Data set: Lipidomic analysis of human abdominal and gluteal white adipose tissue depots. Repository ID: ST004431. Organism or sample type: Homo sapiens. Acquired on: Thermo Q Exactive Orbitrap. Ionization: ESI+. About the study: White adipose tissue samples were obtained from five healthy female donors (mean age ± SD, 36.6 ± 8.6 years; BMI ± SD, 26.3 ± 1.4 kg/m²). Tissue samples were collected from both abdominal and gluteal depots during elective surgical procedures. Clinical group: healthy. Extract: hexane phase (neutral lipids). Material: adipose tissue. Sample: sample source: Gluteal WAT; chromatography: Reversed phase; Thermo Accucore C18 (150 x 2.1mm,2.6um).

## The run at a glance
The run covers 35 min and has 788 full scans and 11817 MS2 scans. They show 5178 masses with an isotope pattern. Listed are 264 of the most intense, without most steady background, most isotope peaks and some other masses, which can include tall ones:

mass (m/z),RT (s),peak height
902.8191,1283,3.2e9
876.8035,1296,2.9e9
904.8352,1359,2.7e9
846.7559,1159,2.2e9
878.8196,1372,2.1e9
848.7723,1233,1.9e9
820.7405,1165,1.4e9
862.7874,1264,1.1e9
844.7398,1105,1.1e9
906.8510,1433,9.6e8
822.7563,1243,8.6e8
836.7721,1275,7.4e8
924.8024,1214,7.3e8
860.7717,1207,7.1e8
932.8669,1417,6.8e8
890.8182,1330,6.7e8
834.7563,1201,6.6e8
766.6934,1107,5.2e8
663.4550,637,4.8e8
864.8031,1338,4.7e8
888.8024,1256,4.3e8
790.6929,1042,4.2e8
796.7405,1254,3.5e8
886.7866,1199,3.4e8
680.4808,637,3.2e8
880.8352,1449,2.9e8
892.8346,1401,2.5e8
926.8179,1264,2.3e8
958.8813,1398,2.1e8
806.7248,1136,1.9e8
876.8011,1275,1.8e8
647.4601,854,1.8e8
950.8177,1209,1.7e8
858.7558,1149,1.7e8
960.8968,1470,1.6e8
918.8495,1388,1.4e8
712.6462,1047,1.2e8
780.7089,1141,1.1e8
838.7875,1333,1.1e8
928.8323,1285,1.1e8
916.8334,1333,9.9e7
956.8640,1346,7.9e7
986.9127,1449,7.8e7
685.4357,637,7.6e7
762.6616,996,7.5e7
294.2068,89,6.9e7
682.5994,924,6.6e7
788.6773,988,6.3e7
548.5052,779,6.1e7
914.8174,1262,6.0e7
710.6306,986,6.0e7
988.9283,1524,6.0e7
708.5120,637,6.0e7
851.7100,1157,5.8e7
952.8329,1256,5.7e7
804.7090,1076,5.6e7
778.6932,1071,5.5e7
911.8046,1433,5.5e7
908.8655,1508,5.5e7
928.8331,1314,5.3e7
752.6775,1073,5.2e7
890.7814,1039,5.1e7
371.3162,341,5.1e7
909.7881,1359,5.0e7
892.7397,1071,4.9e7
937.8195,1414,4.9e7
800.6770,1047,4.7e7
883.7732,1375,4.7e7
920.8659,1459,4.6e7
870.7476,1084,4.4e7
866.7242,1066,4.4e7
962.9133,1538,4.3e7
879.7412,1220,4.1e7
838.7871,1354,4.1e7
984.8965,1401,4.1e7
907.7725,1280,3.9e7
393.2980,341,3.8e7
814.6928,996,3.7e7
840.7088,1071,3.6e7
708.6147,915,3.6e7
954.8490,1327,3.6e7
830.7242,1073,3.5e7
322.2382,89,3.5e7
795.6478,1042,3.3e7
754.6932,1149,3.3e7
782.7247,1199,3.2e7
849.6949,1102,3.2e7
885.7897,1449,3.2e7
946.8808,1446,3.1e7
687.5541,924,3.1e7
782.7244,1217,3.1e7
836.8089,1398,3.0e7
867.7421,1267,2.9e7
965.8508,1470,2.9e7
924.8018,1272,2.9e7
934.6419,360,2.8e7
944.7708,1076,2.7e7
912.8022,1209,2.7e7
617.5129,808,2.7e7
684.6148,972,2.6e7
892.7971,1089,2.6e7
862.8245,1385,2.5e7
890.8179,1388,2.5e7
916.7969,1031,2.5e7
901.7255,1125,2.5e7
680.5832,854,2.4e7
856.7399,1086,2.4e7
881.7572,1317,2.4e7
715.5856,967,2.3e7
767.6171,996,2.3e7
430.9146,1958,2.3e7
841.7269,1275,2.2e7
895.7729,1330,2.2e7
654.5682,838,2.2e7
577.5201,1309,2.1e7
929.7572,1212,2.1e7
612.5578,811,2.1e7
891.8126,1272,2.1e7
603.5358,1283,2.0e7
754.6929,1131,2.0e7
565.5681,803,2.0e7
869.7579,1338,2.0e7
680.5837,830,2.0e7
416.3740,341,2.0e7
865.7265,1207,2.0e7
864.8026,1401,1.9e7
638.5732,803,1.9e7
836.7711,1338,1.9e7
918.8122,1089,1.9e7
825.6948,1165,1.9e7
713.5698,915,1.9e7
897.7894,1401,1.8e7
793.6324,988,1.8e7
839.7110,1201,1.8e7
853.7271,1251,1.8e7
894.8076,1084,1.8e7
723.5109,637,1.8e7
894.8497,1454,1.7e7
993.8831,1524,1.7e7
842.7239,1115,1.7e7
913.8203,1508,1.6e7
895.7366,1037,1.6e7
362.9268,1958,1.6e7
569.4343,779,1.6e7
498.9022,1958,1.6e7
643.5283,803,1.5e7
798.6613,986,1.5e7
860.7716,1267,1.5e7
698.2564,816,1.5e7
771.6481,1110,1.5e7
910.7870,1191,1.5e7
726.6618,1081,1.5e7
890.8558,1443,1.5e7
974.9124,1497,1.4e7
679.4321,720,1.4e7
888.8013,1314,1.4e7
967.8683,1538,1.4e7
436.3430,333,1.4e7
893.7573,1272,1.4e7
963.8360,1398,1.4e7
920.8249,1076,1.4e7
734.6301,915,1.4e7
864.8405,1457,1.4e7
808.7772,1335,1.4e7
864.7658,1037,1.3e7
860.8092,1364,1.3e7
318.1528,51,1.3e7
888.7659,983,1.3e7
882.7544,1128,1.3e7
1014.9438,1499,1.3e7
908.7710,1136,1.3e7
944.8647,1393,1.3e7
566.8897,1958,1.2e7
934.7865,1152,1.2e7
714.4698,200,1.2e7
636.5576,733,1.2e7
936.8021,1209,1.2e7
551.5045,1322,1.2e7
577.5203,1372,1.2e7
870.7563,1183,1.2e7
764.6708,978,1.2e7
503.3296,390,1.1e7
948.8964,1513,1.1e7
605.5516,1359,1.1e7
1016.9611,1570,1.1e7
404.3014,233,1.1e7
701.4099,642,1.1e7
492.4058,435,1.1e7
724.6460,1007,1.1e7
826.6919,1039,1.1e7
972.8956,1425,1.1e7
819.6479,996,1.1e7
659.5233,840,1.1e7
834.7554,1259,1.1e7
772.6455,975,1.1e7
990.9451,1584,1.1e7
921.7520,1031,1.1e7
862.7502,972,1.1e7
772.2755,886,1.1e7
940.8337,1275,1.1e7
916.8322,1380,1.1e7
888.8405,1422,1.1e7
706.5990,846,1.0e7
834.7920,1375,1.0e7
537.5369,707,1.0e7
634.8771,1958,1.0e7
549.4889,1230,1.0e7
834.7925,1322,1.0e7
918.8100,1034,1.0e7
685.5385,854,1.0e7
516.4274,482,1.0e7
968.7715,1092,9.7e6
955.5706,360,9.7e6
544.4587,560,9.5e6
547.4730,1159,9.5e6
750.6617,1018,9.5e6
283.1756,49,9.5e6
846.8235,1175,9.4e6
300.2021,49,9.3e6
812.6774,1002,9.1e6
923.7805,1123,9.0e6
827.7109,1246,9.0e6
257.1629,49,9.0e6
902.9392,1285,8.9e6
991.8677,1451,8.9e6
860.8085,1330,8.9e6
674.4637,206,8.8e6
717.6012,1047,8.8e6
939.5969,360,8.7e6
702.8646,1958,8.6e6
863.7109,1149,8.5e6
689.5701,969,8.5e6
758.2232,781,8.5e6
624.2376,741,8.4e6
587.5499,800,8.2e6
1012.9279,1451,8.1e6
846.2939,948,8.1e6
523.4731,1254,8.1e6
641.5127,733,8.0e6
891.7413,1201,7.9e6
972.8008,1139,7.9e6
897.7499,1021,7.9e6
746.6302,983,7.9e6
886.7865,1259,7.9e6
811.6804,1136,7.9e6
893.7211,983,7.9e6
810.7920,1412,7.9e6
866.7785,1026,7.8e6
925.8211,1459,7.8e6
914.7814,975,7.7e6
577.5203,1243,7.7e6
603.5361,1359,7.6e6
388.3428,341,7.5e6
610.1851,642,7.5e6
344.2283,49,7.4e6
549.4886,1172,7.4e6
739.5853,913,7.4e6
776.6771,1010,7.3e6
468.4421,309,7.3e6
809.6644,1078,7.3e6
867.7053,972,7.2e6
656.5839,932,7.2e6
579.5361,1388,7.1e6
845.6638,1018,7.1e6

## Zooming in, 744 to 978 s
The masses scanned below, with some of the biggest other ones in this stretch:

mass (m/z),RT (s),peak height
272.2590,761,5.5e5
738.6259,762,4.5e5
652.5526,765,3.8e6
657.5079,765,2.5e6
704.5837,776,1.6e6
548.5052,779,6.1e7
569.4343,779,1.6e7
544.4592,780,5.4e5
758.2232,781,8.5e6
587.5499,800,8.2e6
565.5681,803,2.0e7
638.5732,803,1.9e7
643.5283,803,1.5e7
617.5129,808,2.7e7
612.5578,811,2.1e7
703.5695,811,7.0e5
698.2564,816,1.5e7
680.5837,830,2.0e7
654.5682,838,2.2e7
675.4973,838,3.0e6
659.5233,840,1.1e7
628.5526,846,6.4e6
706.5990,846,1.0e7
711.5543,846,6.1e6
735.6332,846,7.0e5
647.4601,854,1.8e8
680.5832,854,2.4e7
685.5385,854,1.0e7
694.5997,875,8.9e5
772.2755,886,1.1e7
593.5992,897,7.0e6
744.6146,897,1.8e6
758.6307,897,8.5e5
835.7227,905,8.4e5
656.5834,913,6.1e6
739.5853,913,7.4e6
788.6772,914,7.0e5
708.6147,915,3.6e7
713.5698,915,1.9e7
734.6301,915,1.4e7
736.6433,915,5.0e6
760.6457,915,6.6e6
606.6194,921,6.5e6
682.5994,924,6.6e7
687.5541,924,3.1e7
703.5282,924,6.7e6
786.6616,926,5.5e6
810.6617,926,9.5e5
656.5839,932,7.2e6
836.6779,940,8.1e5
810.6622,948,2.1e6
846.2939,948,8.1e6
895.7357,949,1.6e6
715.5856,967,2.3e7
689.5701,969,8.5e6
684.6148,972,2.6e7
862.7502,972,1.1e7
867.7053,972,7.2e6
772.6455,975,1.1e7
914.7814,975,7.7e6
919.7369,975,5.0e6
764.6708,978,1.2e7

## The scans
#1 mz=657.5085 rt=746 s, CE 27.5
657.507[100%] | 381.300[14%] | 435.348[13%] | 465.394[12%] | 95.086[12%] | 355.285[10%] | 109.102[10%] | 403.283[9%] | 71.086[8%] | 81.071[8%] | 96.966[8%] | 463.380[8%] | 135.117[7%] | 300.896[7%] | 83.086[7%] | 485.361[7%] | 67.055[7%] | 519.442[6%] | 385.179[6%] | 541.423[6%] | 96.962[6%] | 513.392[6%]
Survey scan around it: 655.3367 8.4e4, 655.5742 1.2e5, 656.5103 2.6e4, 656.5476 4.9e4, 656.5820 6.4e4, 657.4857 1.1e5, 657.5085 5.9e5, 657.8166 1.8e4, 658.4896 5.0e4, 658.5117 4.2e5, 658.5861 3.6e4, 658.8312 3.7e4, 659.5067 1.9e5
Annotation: Tentative composition C39H70NaO6+.
Assigned peaks: 657.507 = precursor; 541.423 = C33H58NaO4+ (loss of C6H12O2); 485.361 = C29H50NaO4+ (loss of C10H20O2); 465.394 = C27H54NaO4+ (loss of C12H16O2); 403.283 = C23H40NaO4+; 381.300 = C21H42NaO4+; 355.285 = C21H39O4+; 109.102 = C8H13+; 95.086 = C7H11+; 83.086 = C6H11+; 81.071 = C6H9+; 71.086 = C5H11+; 67.055 = C5H7+

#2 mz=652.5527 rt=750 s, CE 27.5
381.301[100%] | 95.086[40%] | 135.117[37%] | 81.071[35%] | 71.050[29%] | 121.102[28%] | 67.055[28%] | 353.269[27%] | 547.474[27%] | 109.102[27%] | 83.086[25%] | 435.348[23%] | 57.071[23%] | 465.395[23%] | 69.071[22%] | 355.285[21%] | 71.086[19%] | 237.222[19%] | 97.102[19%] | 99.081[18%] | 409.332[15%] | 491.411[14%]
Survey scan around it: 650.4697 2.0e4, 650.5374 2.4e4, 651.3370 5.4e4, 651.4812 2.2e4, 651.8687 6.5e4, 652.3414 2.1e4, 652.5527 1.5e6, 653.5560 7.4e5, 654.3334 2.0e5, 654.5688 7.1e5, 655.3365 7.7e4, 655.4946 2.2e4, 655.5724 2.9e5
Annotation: triacylglycerol; TG 36:2; C39H70O6; [M+NH4]+.
Assigned peaks: 547.474 = C35H63O4+ (loss of C4H11NO2); 491.411 = C31H55O4+ (loss of C8H19NO2); 465.395 = C29H53O4+ (loss of C10H21NO2); 435.348 = C27H47O4+; 409.332 = C25H45O4+; 381.301 = C23H41O4+; 355.285 = C21H39O4+; 353.269 = C21H37O4+; 237.222 = C16H29O+; 109.102 = C8H13+; 99.081 = C6H11O+; 97.102 = C7H13+; 95.086 = C7H11+; 83.086 = C6H11+; 81.071 = C6H9+; 71.086 = C5H11+; 71.050 = C4H7O+; 69.071 = C5H9+; 67.055 = C5H7+; 57.071 = C4H9+

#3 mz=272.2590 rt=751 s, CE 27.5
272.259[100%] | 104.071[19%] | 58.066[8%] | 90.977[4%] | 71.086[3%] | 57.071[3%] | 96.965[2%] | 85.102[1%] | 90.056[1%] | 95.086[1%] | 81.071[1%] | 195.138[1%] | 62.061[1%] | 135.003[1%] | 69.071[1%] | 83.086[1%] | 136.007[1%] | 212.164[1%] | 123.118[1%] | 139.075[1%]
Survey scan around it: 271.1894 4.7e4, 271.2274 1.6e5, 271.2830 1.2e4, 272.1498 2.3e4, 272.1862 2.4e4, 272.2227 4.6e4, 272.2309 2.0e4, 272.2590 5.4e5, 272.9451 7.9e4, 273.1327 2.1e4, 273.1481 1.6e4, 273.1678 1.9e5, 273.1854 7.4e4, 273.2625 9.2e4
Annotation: Tentatively 2-(Dodecyldimethylammonio)acetate, CCCCCCCCCCCC[N+](C)(C)CC(=O)[O-] or a related isomer (C16H33NO2, [M+H]+). Confidence 0.70.
Assigned peaks: 272.259 = precursor; 104.071 = C4H10NO2+ (loss of C12H24); 95.086 = C7H11+; 90.056 = C3H8NO2+ (loss of C13H26); 85.102 = C6H13+ (loss of C10H21NO2); 81.071 = C6H9+; 71.086 = C5H11+; 58.066 = C3H8N+; 57.071 = C4H9+

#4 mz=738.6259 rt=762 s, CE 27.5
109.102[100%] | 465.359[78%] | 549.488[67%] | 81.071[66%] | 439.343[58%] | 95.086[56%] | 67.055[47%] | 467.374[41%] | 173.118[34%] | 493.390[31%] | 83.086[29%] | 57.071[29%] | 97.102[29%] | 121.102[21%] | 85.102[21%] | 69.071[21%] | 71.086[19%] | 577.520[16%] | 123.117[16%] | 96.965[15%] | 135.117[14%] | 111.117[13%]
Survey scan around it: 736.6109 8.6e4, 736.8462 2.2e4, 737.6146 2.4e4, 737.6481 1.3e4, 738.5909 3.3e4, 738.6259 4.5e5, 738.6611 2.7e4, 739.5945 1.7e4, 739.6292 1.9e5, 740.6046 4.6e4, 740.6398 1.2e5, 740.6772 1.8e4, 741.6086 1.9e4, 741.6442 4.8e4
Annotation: Tentatively CCCCCC=CCC=CCCCCCCCC(=O)OCC(CO)COC(=O)CCCC(=O)OC(CCCCCCCC)CCCCCCCC or a related isomer (C44H80O7, [M+NH4]+). Confidence 0.51.
Assigned peaks: 577.520 = C37H69O4+ (loss of C7H15NO3); 493.390 = C30H53O5+; 467.374 = C28H51O5+; 465.359 = C28H49O5+; 439.343 = C26H47O5+; 173.118 = C9H17O3+; 111.117 = C8H15+; 109.102 = C8H13+; 97.102 = C7H13+; 95.086 = C7H11+; 85.102 = C6H13+; 83.086 = C6H11+; 81.071 = C6H9+; 71.086 = C5H11+; 69.071 = C5H9+; 67.055 = C5H7+; 57.071 = C4H9+

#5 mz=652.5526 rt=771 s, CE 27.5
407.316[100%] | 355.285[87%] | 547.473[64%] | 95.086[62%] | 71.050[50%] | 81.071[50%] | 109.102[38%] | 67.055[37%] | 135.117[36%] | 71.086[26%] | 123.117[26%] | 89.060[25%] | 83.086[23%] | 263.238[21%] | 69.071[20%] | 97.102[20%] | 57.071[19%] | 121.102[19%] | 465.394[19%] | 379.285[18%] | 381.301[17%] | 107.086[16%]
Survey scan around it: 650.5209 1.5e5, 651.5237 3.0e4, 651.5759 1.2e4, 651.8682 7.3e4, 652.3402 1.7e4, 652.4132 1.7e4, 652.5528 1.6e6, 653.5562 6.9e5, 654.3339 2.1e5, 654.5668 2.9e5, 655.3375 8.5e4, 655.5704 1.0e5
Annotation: Tentative composition C39H74NO6+.
Assigned peaks: 547.473 = C35H63O4+ (loss of C4H11NO2); 465.394 = C29H53O4+ (loss of C10H21NO2); 407.316 = C25H43O4+; 381.301 = C23H41O4+; 379.285 = C23H39O4+; 355.285 = C21H39O4+; 263.238 = C18H31O+; 109.102 = C8H13+; 107.086 = C8H11+; 97.102 = C7H13+; 95.086 = C7H11+; 83.086 = C6H11+; 81.071 = C6H9+; 71.086 = C5H11+; 71.050 = C4H7O+; 69.071 = C5H9+; 67.055 = C5H7+; 57.071 = C4H9+

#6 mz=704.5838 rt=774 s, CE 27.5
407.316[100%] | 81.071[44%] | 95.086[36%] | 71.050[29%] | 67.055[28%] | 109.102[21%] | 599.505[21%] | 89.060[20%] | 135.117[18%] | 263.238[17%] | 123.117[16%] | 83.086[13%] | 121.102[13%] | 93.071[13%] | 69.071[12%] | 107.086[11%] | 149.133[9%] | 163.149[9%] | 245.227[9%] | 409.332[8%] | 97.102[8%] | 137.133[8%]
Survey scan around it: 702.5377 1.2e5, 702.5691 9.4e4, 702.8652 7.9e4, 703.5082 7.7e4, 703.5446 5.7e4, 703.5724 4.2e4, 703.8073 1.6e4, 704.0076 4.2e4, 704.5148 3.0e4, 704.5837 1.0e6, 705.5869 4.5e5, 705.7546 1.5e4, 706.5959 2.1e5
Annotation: Lipid: TG 40:4 (C43H74O6, [M+NH4]+).
Assigned peaks: 599.505 = C39H67O4+ (loss of C4H11NO2); 409.332 = C25H45O4+; 407.316 = C25H43O4+; 263.238 = C18H31O+; 245.227 = C18H29+; 163.149 = C12H19+; 109.102 = C8H13+; 107.086 = C8H11+; 97.102 = C7H13+; 95.086 = C7H11+; 93.071 = C7H9+; 83.086 = C6H11+; 81.071 = C6H9+; 71.050 = C4H7O+; 69.071 = C5H9+; 67.055 = C5H7+

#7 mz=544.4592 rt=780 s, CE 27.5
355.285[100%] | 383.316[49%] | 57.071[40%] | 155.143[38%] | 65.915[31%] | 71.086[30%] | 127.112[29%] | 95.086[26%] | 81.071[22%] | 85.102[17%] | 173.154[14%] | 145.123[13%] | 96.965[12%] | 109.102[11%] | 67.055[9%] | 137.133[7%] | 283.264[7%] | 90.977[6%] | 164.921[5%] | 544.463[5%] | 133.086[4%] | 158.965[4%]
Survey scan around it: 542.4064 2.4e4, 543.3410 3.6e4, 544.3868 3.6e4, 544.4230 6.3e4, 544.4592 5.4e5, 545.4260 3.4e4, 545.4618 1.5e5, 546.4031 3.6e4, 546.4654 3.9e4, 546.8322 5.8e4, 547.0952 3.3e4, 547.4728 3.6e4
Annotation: C31H62NO6+; most likely C31H58O6 as [M+NH4]+. No structure assigned. Confidence 0.96.
Assigned peaks: 544.463 = precursor; 355.285 = C21H39O4+ (loss of C10H23NO2); 283.264 = C18H35O2+; 173.154 = C10H21O2+; 155.143 = C10H19O+; 145.123 = C8H17O2+; 127.112 = C8H15O+; 109.102 = C8H13+; 95.086 = C7H11+; 85.102 = C6H13+; 81.071 = C6H9+; 71.086 = C5H11+; 67.055 = C5H7+; 57.071 = C4H9+

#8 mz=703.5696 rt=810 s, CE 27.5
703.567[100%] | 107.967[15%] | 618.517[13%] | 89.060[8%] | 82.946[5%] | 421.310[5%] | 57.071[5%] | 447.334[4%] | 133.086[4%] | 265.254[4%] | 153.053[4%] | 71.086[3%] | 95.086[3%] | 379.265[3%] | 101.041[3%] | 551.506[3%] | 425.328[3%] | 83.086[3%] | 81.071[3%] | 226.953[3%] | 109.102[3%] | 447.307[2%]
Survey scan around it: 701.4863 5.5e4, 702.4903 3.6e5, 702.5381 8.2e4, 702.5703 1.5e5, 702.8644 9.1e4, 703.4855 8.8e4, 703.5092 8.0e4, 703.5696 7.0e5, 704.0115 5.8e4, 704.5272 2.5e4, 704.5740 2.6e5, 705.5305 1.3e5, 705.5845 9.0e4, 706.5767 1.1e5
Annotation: Low-mass fragments fit 133.086 C6H13O3+, 109.102 C8H13+, 95.086 C7H11+, 89.060 C4H9O2+, 83.086 C6H11+, 81.071 C6H9+, 71.086 C5H11+. Possible markers: 133.086 (polyethylene glycol unit), 89.060 (polyethylene glycol unit).

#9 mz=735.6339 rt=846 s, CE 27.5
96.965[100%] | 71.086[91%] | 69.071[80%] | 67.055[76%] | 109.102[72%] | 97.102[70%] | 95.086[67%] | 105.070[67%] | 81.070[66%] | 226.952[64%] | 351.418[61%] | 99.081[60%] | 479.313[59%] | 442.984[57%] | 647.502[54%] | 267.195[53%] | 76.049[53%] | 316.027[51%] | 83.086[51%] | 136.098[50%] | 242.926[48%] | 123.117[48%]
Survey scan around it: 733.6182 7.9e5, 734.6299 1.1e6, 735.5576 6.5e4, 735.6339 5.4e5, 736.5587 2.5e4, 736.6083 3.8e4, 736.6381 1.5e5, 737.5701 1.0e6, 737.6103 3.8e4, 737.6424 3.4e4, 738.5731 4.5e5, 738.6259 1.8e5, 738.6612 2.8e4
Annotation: Tentative composition C45H84NO6+. The selected precursor is its M+1 isotope peak.

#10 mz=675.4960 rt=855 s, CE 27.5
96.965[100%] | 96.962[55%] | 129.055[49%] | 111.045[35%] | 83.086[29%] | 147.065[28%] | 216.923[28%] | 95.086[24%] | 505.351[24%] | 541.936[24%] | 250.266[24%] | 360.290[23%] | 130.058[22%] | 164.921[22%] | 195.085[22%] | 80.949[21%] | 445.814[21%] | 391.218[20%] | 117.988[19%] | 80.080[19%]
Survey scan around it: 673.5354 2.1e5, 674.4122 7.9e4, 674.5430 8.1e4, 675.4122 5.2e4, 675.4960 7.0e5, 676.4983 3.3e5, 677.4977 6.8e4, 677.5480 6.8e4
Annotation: Tentative composition C39H72KO6+. This ion alone may not settle the call. Some main peaks are unassigned, so the spectrum may be mixed.

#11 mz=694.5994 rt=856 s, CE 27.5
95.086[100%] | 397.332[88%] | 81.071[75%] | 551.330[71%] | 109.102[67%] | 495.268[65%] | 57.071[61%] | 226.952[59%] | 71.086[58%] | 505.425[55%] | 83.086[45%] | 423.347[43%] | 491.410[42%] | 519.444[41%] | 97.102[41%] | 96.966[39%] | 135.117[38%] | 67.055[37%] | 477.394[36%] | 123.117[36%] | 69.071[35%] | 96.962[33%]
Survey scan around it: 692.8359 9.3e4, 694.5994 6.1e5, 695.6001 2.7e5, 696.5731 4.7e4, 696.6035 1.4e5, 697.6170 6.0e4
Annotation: Lipid: TG 39:2 (C42H76O6, [M+NH4]+).
Assigned peaks: 519.444 = C33H59O4+ (loss of C9H21NO2); 491.410 = C31H55O4+; 477.394 = C30H53O4+; 397.332 = C24H45O4+; 109.102 = C8H13+; 97.102 = C7H13+; 95.086 = C7H11+; 83.086 = C6H11+; 81.071 = C6H9+; 71.086 = C5H11+; 69.071 = C5H9+; 67.055 = C5H7+; 57.071 = C4H9+

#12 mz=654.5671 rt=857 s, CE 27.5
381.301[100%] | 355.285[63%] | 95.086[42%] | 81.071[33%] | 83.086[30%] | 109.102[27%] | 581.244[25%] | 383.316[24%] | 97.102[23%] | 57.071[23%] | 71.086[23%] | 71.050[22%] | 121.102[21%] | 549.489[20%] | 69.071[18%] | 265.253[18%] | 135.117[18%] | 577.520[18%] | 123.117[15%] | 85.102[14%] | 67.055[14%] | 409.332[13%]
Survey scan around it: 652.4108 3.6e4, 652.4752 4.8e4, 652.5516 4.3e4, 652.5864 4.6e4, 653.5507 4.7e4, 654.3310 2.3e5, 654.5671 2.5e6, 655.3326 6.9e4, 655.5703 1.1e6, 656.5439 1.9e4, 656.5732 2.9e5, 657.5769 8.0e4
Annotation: Elutes with scan 10, and together they fit one molecule, C39H72O6, as [M+K]+ there and [M+NH4]+ here. The ion is then C39H76NO6+.
Assigned peaks: 577.520 = C37H69O4+ (loss of C2H7NO2); 549.489 = C35H65O4+ (loss of C4H11NO2); 409.332 = C25H45O4+; 383.316 = C23H43O4+; 381.301 = C23H41O4+; 355.285 = C21H39O4+; 265.253 = C18H33O+; 109.102 = C8H13+; 97.102 = C7H13+; 95.086 = C7H11+; 85.102 = C6H13+; 83.086 = C6H11+; 81.071 = C6H9+; 71.086 = C5H11+; 71.050 = C4H7O+; 69.071 = C5H9+; 67.055 = C5H7+; 57.071 = C4H9+

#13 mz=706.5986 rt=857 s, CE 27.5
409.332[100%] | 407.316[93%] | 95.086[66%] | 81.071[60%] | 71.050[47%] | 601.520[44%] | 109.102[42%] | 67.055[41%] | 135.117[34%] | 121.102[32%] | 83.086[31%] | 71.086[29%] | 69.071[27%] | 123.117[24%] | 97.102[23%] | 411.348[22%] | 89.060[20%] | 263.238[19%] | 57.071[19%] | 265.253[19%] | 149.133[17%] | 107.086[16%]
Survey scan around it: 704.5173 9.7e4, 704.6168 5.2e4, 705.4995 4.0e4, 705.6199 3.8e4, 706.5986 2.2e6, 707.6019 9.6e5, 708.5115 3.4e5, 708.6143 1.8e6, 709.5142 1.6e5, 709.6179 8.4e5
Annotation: triacylglycerol; TG 40:3; C43H76O6; [M+NH4]+.
Assigned peaks: 601.520 = C39H69O4+ (loss of C4H11NO2); 411.348 = C25H47O4+; 409.332 = C25H45O4+; 407.316 = C25H43O4+; 265.253 = C18H33O+; 263.238 = C18H31O+; 109.102 = C8H13+; 107.086 = C8H11+; 97.102 = C7H13+; 95.086 = C7H11+; 83.086 = C6H11+; 81.071 = C6H9+; 71.086 = C5H11+; 71.050 = C4H7O+; 69.071 = C5H9+; 67.055 = C5H7+; 57.071 = C4H9+

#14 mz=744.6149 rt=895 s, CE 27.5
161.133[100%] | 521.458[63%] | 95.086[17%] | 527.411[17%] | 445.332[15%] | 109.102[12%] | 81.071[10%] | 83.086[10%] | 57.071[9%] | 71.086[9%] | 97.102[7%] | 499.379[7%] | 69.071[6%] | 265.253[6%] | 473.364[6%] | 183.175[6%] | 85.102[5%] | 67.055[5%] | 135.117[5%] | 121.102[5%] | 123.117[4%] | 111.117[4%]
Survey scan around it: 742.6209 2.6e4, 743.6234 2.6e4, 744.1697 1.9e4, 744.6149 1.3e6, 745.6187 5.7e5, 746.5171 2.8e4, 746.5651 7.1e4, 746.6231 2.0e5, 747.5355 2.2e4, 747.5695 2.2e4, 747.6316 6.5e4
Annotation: C46H82NO6+; most likely C46H78O6 as [M+NH4]+. No structure assigned. Confidence 0.80.
Assigned peaks: 527.411 = C34H55O4+; 521.458 = C33H61O4+; 499.379 = C32H51O4+; 473.364 = C30H49O4+; 445.332 = C28H45O4+; 265.253 = C18H33O+; 183.175 = C12H23O+; 161.133 = C12H17+; 109.102 = C8H13+; 97.102 = C7H13+; 95.086 = C7H11+; 85.102 = C6H13+; 83.086 = C6H11+; 81.071 = C6H9+; 71.086 = C5H11+; 69.071 = C5H9+; 67.055 = C5H7+; 57.071 = C4H9+

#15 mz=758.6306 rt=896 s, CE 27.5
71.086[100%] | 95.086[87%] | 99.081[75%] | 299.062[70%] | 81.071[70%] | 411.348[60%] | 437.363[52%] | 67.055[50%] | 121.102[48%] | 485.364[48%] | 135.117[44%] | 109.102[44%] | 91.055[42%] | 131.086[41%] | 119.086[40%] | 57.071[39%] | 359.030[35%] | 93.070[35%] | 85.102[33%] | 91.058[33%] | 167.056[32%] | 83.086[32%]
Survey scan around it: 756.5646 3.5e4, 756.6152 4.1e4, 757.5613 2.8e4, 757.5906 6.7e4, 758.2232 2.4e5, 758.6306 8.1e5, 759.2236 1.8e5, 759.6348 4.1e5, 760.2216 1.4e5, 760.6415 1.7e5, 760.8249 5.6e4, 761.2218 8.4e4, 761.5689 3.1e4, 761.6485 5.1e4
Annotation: Tentative composition C47H84NO6+. Confidence 0.67.
Assigned peaks: 485.364 = C31H49O4+; 437.363 = C27H49O4+; 411.348 = C25H47O4+; 167.056 = C5H11O6+; 131.086 = C10H11+; 119.086 = C9H11+; 109.102 = C8H13+; 99.081 = C6H11O+; 95.086 = C7H11+; 93.070 = C7H9+; 91.055 = C7H7+; 85.102 = C6H13+; 83.086 = C6H11+; 81.071 = C6H9+; 71.086 = C5H11+; 67.055 = C5H7+; 57.071 = C4H9+

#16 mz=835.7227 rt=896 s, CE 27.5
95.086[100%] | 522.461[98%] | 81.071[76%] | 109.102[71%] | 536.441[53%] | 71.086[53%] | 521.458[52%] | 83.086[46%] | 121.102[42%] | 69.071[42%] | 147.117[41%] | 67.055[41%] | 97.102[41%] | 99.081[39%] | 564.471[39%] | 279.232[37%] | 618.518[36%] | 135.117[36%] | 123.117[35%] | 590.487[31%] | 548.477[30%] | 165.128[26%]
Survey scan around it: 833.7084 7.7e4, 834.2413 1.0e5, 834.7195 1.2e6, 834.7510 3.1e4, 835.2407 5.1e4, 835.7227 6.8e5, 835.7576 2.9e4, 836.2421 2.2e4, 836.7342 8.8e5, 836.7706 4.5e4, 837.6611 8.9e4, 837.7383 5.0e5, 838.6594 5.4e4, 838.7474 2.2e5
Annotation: Tentative composition C51H96NO7+.

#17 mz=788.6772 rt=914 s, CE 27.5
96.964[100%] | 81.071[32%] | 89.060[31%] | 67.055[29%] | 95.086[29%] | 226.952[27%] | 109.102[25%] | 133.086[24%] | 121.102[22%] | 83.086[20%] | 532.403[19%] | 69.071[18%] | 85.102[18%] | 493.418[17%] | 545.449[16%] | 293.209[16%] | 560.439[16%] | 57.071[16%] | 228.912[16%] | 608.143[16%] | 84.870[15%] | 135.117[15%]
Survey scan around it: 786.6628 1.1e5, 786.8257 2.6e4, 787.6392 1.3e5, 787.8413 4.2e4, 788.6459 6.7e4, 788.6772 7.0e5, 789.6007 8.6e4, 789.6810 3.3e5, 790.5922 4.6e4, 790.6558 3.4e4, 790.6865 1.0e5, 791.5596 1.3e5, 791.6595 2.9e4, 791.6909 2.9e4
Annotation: Tentative composition C49H90NO6+.

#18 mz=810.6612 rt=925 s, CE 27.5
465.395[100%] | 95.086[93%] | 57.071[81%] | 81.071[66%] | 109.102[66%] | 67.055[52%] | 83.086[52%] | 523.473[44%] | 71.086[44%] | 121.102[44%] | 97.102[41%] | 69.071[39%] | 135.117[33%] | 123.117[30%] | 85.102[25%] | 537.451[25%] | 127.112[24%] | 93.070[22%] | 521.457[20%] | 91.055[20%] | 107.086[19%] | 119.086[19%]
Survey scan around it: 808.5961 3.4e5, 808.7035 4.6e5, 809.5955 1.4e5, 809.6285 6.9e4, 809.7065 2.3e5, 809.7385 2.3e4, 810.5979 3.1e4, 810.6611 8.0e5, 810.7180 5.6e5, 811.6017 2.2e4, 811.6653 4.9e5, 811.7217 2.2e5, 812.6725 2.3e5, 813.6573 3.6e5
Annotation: C51H88NO6+; most likely C51H84O6 as [M+NH4]+. No structure assigned. Confidence 0.79.
Assigned peaks: 523.473 = C33H63O4+; 465.395 = C29H53O4+; 127.112 = C8H15O+; 119.086 = C9H11+; 109.102 = C8H13+; 107.086 = C8H11+; 97.102 = C7H13+; 95.086 = C7H11+; 93.070 = C7H9+; 91.055 = C7H7+; 85.102 = C6H13+; 83.086 = C6H11+; 81.071 = C6H9+; 71.086 = C5H11+; 69.071 = C5H9+; 67.055 = C5H7+; 57.071 = C4H9+

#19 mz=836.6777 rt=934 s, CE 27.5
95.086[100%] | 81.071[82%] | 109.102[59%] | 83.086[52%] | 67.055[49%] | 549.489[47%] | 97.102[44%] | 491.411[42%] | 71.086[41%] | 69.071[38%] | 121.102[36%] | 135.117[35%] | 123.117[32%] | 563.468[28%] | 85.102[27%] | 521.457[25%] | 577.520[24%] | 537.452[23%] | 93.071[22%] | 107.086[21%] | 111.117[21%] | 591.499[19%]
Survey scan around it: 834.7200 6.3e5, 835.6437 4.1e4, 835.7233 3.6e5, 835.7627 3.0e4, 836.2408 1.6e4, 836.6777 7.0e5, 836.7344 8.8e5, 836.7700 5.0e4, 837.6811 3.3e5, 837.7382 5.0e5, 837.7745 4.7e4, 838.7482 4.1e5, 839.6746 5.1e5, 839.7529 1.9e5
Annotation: Tentative composition C53H90NO6+. The spectrum may be mixed.
Assigned peaks: 577.520 = C37H69O4+; 549.489 = C35H65O4+; 521.457 = C33H61O4+; 491.411 = C31H55O4+; 111.117 = C8H15+; 109.102 = C8H13+; 107.086 = C8H11+; 97.102 = C7H13+; 95.086 = C7H11+; 93.071 = C7H9+; 85.102 = C6H13+; 83.086 = C6H11+; 81.071 = C6H9+; 71.086 = C5H11+; 69.071 = C5H9+; 67.055 = C5H7+

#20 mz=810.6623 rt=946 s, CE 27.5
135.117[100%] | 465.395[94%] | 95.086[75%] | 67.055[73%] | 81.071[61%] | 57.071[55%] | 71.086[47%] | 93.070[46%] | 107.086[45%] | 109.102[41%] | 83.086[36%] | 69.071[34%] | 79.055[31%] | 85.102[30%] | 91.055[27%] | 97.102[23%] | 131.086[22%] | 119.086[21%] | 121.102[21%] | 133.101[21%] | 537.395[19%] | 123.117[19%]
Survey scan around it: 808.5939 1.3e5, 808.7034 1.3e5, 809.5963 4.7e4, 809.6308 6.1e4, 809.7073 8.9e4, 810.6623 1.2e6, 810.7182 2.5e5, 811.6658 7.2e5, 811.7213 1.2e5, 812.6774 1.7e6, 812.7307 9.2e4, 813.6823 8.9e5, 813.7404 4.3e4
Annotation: triacylglycerol; TG 48:7; C51H84O6; [M+NH4]+.
Assigned peaks: 537.395 = C35H53O4+; 465.395 = C29H53O4+; 133.101 = C10H13+; 131.086 = C10H11+; 119.086 = C9H11+; 109.102 = C8H13+; 107.086 = C8H11+; 97.102 = C7H13+; 95.086 = C7H11+; 93.070 = C7H9+; 91.055 = C7H7+; 85.102 = C6H13+; 83.086 = C6H11+; 81.071 = C6H9+; 79.055 = C6H7+; 71.086 = C5H11+; 69.071 = C5H9+; 67.055 = C5H7+; 57.071 = C4H9+

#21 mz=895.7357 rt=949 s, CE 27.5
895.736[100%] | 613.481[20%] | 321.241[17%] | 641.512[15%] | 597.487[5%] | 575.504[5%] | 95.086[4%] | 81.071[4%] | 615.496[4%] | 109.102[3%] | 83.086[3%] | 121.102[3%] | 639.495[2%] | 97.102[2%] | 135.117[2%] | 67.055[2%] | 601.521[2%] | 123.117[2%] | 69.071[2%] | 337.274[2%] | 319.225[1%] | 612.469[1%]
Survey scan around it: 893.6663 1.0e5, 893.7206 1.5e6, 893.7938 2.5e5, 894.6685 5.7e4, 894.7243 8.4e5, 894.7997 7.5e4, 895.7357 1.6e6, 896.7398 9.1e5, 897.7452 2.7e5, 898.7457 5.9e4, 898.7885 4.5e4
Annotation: Tentative composition C55H100NaO7+. Confidence 0.53.
Assigned peaks: 895.736 = precursor; 613.481 = C37H66NaO5+; 597.487 = C37H66NaO4+; 337.274 = C19H38NaO3+; 321.241 = C18H34NaO3+; 319.225 = C18H32NaO3+; 109.102 = C8H13+; 97.102 = C7H13+; 95.086 = C7H11+; 83.086 = C6H11+; 81.071 = C6H9+; 69.071 = C5H9+; 67.055 = C5H7+

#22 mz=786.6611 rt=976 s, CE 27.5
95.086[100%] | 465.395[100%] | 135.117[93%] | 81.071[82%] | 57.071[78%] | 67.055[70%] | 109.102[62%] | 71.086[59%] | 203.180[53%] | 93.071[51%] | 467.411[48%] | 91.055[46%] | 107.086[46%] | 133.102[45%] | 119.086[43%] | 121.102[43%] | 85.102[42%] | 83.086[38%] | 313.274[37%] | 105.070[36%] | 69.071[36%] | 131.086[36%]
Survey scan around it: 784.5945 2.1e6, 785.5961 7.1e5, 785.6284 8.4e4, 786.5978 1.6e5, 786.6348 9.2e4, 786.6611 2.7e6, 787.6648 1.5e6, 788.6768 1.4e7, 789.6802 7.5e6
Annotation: [M+NH4]+ of TG 46:5, C49H84O6 (rule-based lipid annotation).
Assigned peaks: 467.411 = C29H55O4+; 465.395 = C29H53O4+; 313.274 = C19H37O3+; 203.180 = C15H23+; 133.102 = C10H13+; 131.086 = C10H11+; 119.086 = C9H11+; 109.102 = C8H13+; 107.086 = C8H11+; 105.070 = C8H9+; 95.086 = C7H11+; 93.071 = C7H9+; 91.055 = C7H7+; 85.102 = C6H13+; 83.086 = C6H11+; 81.071 = C6H9+; 71.086 = C5H11+; 69.071 = C5H9+; 67.055 = C5H7+; 57.071 = C4H9+

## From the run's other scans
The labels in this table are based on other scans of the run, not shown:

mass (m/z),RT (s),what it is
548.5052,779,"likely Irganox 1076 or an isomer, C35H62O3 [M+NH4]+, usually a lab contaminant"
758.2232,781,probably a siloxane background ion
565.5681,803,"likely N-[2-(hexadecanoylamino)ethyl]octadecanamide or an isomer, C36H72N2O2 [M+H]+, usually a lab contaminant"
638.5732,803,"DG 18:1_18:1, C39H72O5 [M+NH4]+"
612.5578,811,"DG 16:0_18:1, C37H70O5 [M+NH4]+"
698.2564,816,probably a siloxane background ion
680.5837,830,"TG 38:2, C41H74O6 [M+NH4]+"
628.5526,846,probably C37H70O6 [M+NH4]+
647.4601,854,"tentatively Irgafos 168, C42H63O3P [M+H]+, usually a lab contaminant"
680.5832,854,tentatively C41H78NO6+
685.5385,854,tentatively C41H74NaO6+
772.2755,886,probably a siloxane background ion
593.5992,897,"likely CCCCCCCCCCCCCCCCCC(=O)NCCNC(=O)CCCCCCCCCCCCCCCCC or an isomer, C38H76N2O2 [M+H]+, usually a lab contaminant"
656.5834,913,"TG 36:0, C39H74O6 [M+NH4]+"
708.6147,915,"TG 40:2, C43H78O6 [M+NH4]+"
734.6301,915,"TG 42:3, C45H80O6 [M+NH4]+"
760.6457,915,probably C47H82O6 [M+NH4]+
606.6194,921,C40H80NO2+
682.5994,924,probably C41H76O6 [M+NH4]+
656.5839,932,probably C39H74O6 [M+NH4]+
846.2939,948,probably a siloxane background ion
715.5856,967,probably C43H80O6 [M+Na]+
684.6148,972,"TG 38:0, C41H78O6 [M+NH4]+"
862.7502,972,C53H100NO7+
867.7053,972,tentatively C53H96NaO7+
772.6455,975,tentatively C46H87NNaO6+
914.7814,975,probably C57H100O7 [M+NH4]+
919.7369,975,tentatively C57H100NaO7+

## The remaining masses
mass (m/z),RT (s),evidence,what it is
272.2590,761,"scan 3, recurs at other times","tentatively 2-(Dodecyldimethylammonio)acetate or an isomer, C16H33NO2 [M+H]+, usually a lab contaminant (perhaps background, or a peak's tail)"
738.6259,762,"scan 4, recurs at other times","tentatively CCCCCC=CCC=CCCCCCCCC(=O)OCC(CO)COC(=O)CCCC(=O)OC(CCCCCCCC)CCCCCCCC or an isomer, C44H80O7 [M+NH4]+ (perhaps background, or a peak's tail)"
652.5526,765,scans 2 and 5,"TG 36:2, C39H70O6 [M+NH4]+"
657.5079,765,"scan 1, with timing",probably [M+Na]+ of the molecule that gives 652.5526 (TG 36:2)
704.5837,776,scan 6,"TG 40:4, C43H74O6 [M+NH4]+"
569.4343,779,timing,"probably [M+K]+ of the molecule that gives 548.5052 (likely Irganox 1076 or an isomer), usually a lab contaminant"
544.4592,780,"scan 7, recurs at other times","probably C31H58O6 [M+NH4]+ (perhaps background, or a peak's tail)"
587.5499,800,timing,"probably [M+Na]+ of the molecule that gives 565.5681 (likely N-[2-(hexadecanoylamino)ethyl]octadecanamide or an isomer), usually a lab contaminant"
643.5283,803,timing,probably [M+Na]+ of the molecule that gives 638.5732 (DG 18:1_18:1)
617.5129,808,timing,probably [M+Na]+ of the molecule that gives 612.5578 (DG 16:0_18:1)
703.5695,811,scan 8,unknown
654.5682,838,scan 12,probably C39H72O6 [M+NH4]+
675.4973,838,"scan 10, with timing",probably [M+K]+ of the molecule that gives 654.5682 (C39H72O6)
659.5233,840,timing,probably [M+Na]+ of the molecule that gives 654.5682 (C39H72O6)
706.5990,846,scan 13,"TG 40:3, C43H76O6 [M+NH4]+"
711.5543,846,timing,probably [M+Na]+ of the molecule that gives 706.5990 (TG 40:3)
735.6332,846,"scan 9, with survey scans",probably an isotope peak of 734.6298
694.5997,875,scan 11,"TG 39:2, C42H76O6 [M+NH4]+"
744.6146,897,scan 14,probably C46H78O6 [M+NH4]+
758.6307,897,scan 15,tentatively C47H84NO6+
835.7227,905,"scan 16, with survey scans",probably an isotope peak of 834.7194
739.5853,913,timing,probably [M+Na]+ of the molecule that gives 734.6301 (TG 42:3)
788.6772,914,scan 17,tentatively C49H90NO6+
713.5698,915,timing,probably [M+Na]+ of the molecule that gives 708.6147 (TG 40:2)
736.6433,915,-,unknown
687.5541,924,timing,probably [M+Na]+ of the molecule that gives 682.5994 (C41H76O6)
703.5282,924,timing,probably [M+K]+ of the molecule that gives 682.5994 (C41H76O6)
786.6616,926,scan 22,"TG 46:5, C49H84O6 [M+NH4]+"
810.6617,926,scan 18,probably C51H84O6 [M+NH4]+
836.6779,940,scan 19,tentatively C53H90NO6+ (the spectrum may be mixed)
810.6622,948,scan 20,"TG 48:7, C51H84O6 [M+NH4]+"
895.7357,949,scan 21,tentatively C55H100NaO7+
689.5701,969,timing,probably [M+Na]+ of the molecule that gives 684.6148 (TG 38:0)
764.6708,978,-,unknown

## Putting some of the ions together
- At 765 s, 2 masses probably come from one molecule, TG 36:2 (C39H70O6): 652.5526 [M+NH4]+ and 657.5079 [M+Na]+.
- At 779 s, 2 masses probably come from one molecule, likely Irganox 1076 or an isomer (C35H62O3), usually a lab contaminant: 548.5052 [M+NH4]+ and 569.4343 [M+K]+.
- At 803 s, 2 masses probably come from one molecule, likely N-[2-(hexadecanoylamino)ethyl]octadecanamide or an isomer (C36H72N2O2), usually a lab contaminant: 565.5681 [M+H]+ and 587.5499 [M+Na]+.
- At 803 s, 2 masses probably come from one molecule, DG 18:1_18:1 (C39H72O5): 638.5732 [M+NH4]+ and 643.5283 [M+Na]+.
- At 811 s, 2 masses probably come from one molecule, DG 16:0_18:1 (C37H70O5): 612.5578 [M+NH4]+ and 617.5129 [M+Na]+.
- At 838 s, 3 masses probably come from one molecule, C39H72O6: 654.5682 [M+NH4]+, 659.5233 [M+Na]+ and 675.4973 [M+K]+.
- At 846 s, 2 masses probably come from one molecule, TG 40:3 (C43H76O6): 706.5990 [M+NH4]+ and 711.5543 [M+Na]+.
- At 915 s, 2 masses probably come from one molecule, TG 40:2 (C43H78O6): 708.6147 [M+NH4]+ and 713.5698 [M+Na]+.
- At 915 s, 2 masses probably come from one molecule, TG 42:3 (C45H80O6): 734.6301 [M+NH4]+ and 739.5853 [M+Na]+.
- At 924 s, 3 masses probably come from one molecule, C41H76O6: 682.5994 [M+NH4]+, 687.5541 [M+Na]+ and 703.5282 [M+K]+.
- At 972 s, 2 masses probably come from one molecule, TG 38:0 (C41H78O6): 684.6148 [M+NH4]+ and 689.5701 [M+Na]+.